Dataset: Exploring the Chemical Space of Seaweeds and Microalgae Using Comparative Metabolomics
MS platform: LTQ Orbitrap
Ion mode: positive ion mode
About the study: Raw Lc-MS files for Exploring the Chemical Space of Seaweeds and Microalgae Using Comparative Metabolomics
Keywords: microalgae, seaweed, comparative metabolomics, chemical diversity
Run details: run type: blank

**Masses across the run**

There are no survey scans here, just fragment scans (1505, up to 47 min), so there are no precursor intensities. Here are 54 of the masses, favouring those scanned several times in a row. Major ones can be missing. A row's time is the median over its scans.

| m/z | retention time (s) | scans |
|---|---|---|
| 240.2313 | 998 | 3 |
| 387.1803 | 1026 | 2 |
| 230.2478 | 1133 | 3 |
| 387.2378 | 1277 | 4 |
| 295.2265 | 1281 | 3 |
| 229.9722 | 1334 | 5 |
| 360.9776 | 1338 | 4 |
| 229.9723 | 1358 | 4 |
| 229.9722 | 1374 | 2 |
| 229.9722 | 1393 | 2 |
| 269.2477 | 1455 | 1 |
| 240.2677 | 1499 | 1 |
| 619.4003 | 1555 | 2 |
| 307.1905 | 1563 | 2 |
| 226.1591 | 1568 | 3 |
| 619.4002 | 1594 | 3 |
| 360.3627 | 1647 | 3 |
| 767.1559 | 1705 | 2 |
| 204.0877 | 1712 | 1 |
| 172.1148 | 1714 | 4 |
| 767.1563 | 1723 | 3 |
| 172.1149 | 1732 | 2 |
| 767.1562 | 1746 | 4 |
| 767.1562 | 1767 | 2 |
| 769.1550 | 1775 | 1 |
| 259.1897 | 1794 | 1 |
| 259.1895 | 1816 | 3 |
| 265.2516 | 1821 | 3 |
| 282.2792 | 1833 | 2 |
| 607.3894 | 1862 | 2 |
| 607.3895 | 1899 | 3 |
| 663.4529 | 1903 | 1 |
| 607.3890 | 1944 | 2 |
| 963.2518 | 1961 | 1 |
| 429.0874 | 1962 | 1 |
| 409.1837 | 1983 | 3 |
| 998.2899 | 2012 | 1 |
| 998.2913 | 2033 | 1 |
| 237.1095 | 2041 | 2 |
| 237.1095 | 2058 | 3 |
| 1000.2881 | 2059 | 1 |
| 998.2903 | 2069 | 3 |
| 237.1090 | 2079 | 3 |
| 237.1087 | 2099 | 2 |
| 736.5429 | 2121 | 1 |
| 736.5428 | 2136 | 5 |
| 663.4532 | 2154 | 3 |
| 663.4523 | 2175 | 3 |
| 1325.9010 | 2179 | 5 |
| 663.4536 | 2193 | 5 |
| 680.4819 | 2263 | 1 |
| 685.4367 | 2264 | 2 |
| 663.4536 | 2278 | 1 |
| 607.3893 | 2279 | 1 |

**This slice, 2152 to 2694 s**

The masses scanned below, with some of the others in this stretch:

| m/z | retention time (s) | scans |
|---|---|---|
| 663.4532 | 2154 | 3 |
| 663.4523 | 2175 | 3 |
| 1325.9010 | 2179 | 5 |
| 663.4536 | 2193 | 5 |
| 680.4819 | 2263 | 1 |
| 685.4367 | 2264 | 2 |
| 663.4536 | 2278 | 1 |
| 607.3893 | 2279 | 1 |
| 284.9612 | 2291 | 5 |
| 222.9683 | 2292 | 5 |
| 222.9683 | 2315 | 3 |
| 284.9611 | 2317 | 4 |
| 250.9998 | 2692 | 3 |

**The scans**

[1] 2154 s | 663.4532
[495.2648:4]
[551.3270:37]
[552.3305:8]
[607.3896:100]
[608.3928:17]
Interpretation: [M+H]+ of C42H63O4P; probably Tris(2,4-di-tert-butylphenyl)phosphate, CC(C)(C)c1ccc(OP(=O)(Oc2ccc(C(C)(C)C)cc2C(C)(C)C)Oc2ccc(C(C)(C)C)cc2C(C)(C)C)c(C(C)(C)C)c1 or a near isomer. Confidence 0.82.
Fragment ions: 551.3270: C34H48O4P+ (loss of C8H16); 607.3896: C38H56O4P+ (loss of C4H8)
Candidates for C42H63O4P [M+H]+, with the chance of each: Tris(2,4-di-tert-butylphenyl)phosphate, CC(C)(C)c1ccc(OP(=O)(Oc2ccc(C(C)(C)C)cc2C(C)(C)C)Oc2ccc(C(C)(C)C)cc2C(C)(C)C)c(C(C)(C)C)c1 44%; other 56%

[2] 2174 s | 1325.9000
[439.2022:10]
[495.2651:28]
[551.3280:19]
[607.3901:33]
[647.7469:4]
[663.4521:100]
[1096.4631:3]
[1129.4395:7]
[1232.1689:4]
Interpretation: Composition C84H127O8P2+; not identified further. This ion alone may not settle the call. Much of the strong signal is not assigned to this ion.

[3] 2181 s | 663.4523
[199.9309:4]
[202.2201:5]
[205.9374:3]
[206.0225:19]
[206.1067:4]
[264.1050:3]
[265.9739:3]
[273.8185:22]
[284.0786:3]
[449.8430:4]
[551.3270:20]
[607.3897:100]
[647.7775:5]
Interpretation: [M+H]+ of C42H63O4P, probably Tris(2,4-di-tert-butylphenyl)phosphate, CC(C)(C)c1ccc(OP(=O)(Oc2ccc(C(C)(C)C)cc2C(C)(C)C)Oc2ccc(C(C)(C)C)cc2C(C)(C)C)c(C(C)(C)C)c1. A better scan would help confirm this. Confidence 0.82.
Fragment ions: 551.3270: C34H48O4P+ (loss of C8H16); 607.3897: C38H56O4P+ (loss of C4H8)
Candidates for C42H63O4P [M+H]+, with the chance of each: Tris(2,4-di-tert-butylphenyl)phosphate, CC(C)(C)c1ccc(OP(=O)(Oc2ccc(C(C)(C)C)cc2C(C)(C)C)Oc2ccc(C(C)(C)C)cc2C(C)(C)C)c(C(C)(C)C)c1 82%; other 18%

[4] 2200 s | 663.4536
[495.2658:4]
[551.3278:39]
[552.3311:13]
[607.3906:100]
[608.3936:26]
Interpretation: [M+H]+ of C42H63O4P; probably Tris(2,4-di-tert-butylphenyl)phosphate, CC(C)(C)c1ccc(OP(=O)(Oc2ccc(C(C)(C)C)cc2C(C)(C)C)Oc2ccc(C(C)(C)C)cc2C(C)(C)C)c(C(C)(C)C)c1 or a near isomer. Confidence 0.83.
Fragment ions: 551.3278: C34H48O4P+ (loss of C8H16); 607.3906: C38H56O4P+ (loss of C4H8)
Candidates for C42H63O4P [M+H]+, with the chance of each: Tris(2,4-di-tert-butylphenyl)phosphate, CC(C)(C)c1ccc(OP(=O)(Oc2ccc(C(C)(C)C)cc2C(C)(C)C)Oc2ccc(C(C)(C)C)cc2C(C)(C)C)c(C(C)(C)C)c1 44%; other 56%

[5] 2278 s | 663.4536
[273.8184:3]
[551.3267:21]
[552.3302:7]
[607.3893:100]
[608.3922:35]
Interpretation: [M+H]+ of C42H63O4P; probably Tris(2,4-di-tert-butylphenyl)phosphate, CC(C)(C)c1ccc(OP(=O)(Oc2ccc(C(C)(C)C)cc2C(C)(C)C)Oc2ccc(C(C)(C)C)cc2C(C)(C)C)c(C(C)(C)C)c1 or a near isomer. Confidence 0.81. Likely class: Organic phosphoric acids and derivatives.
Fragment ions: 607.3893: C38H56O4P+ (loss of C4H8)
Candidates for C42H63O4P [M+H]+, with the chance of each: Tris(2,4-di-tert-butylphenyl)phosphate, CC(C)(C)c1ccc(OP(=O)(Oc2ccc(C(C)(C)C)cc2C(C)(C)C)Oc2ccc(C(C)(C)C)cc2C(C)(C)C)c(C(C)(C)C)c1 43%; other 57%

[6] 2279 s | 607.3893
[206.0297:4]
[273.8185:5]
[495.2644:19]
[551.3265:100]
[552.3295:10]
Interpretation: C38H56O4P+; most likely C38H55O4P as [M+H]+. No structure assigned.

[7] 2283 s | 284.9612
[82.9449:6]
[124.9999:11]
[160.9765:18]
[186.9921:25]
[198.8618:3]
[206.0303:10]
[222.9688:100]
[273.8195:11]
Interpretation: Level 3: C6H12Cl3O4P | [M+H]+ | Tris(2-chloroethyl) phosphate or isomer | O=P(OCCCl)(OCCCl)OCCCl

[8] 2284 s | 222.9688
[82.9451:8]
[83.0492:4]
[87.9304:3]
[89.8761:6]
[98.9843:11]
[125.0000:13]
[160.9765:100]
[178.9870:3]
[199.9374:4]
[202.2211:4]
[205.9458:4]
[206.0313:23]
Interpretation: Composition C4H10Cl2O4P+; not identified further. Possibly formed in the source. Confidence 0.95.

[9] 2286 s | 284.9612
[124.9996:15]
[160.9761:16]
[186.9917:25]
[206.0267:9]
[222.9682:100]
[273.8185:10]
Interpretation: Putatively Tris(2-chloroethyl) phosphate (C6H12Cl3O4P, [M+H]+): O=P(OCCCl)(OCCCl)OCCCl

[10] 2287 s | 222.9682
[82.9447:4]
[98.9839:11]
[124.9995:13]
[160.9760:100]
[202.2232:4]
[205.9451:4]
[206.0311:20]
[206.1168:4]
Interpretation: Composition C4H10Cl2O4P+; not identified further. Possibly formed in the source. Confidence 0.95.

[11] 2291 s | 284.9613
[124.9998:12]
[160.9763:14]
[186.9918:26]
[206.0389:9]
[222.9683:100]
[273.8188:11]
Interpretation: [M+H]+, C6H12Cl3O4P, O=P(OCCCl)(OCCCl)OCCCl, Tris(2-chloroethyl) phosphate [level 2]

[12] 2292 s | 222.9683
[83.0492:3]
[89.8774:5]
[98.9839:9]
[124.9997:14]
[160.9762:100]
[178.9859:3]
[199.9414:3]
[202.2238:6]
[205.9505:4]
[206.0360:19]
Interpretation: Composition C4H10Cl2O4P+; not identified further. Possibly formed in the source. Confidence 0.95.

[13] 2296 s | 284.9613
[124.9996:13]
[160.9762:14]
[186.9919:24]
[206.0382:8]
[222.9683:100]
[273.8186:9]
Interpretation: [M+H]+ of Tris(2-chloroethyl) phosphate (C6H12Cl3O4P); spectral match. C(Cl)COP(=O)(OCCCl)OCCCl

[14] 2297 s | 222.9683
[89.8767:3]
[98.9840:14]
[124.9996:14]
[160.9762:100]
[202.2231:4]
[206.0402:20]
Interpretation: Composition C4H10Cl2O4P+; not identified further. Possibly formed in the source. Confidence 0.95.

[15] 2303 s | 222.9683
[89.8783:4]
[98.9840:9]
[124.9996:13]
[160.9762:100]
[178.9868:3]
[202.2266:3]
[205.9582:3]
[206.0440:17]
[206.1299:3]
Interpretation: Composition C4H10Cl2O4P+; not identified further. Possibly formed in the source. Confidence 0.95.

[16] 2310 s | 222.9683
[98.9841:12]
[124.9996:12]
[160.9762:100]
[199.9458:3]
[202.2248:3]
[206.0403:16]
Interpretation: Composition C4H10Cl2O4P+; not identified further. Possibly formed in the source. Confidence 0.98.

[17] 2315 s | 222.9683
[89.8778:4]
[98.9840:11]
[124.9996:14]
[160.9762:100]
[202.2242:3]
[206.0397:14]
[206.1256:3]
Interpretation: Composition C4H10Cl2O4P+; not identified further. Possibly formed in the source. Confidence 0.98.

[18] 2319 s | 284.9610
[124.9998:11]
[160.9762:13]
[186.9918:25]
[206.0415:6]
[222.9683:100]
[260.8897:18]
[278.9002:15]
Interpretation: [M+H]+, C6H12Cl3O4P, O=P(OCCCl)(OCCCl)OCCCl, Tris(2-chloroethyl) phosphate [level 2]

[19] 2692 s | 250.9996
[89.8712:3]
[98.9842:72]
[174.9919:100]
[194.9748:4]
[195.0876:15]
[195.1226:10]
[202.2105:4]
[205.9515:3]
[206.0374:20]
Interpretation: Ion formula probably C6H14Cl2O4P+. Confidence 0.66.
Fragment ions: 194.9748: C3H10Cl2O3P+ (loss of C3H4O)
Candidates for C6H13Cl2O4P [M+H]+, with the chance of each: Bis-(1-chloro-2-propyl) phosphate, CC(CCl)OP(=O)(O)OC(C)CCl 32%; other 68%

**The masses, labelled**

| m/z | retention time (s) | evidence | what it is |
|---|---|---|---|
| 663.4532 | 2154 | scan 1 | likely Tris(2,4-di-tert-butylphenyl)phosphate or an isomer, C42H63O4P [M+H]+, usually a lab contaminant |
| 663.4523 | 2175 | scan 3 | likely Tris(2,4-di-tert-butylphenyl)phosphate, C42H63O4P [M+H]+, usually a lab contaminant |
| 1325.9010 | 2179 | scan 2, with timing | probably [2M+H]+ of the molecule that gives 663.4523 (likely Tris(2,4-di-tert-butylphenyl)phosphate), usually a lab contaminant |
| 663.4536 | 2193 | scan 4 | likely Tris(2,4-di-tert-butylphenyl)phosphate or an isomer, C42H63O4P [M+H]+, usually a lab contaminant |
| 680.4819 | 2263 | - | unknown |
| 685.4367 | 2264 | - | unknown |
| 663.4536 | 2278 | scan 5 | likely Tris(2,4-di-tert-butylphenyl)phosphate or an isomer, C42H63O4P [M+H]+, usually a lab contaminant |
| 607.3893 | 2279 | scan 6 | probably C38H55O4P [M+H]+ |
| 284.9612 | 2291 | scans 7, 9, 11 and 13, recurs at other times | putatively Tris(2-chloroethyl) phosphate, C6H12Cl3O4P [M+H]+, usually a lab contaminant (perhaps background, or a peak's tail) |
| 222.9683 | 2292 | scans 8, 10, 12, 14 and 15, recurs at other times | probably C4H10Cl2O4P+ (perhaps background, or a peak's tail) |
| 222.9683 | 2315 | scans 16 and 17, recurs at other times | probably C4H10Cl2O4P+ (perhaps background, or a peak's tail) |
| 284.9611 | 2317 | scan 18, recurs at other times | putatively Tris(2-chloroethyl) phosphate, C6H12Cl3O4P [M+H]+, usually a lab contaminant (perhaps background, or a peak's tail) |
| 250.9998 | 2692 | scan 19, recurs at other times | tentatively C6H14Cl2O4P+ (perhaps background, or a peak's tail) |

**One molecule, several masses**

- At 2175 s, 2 masses probably come from one molecule, likely Tris(2,4-di-tert-butylphenyl)phosphate (C42H63O4P), usually a lab contaminant: 663.4523 [M+H]+ and 1325.9010 [2M+H]+.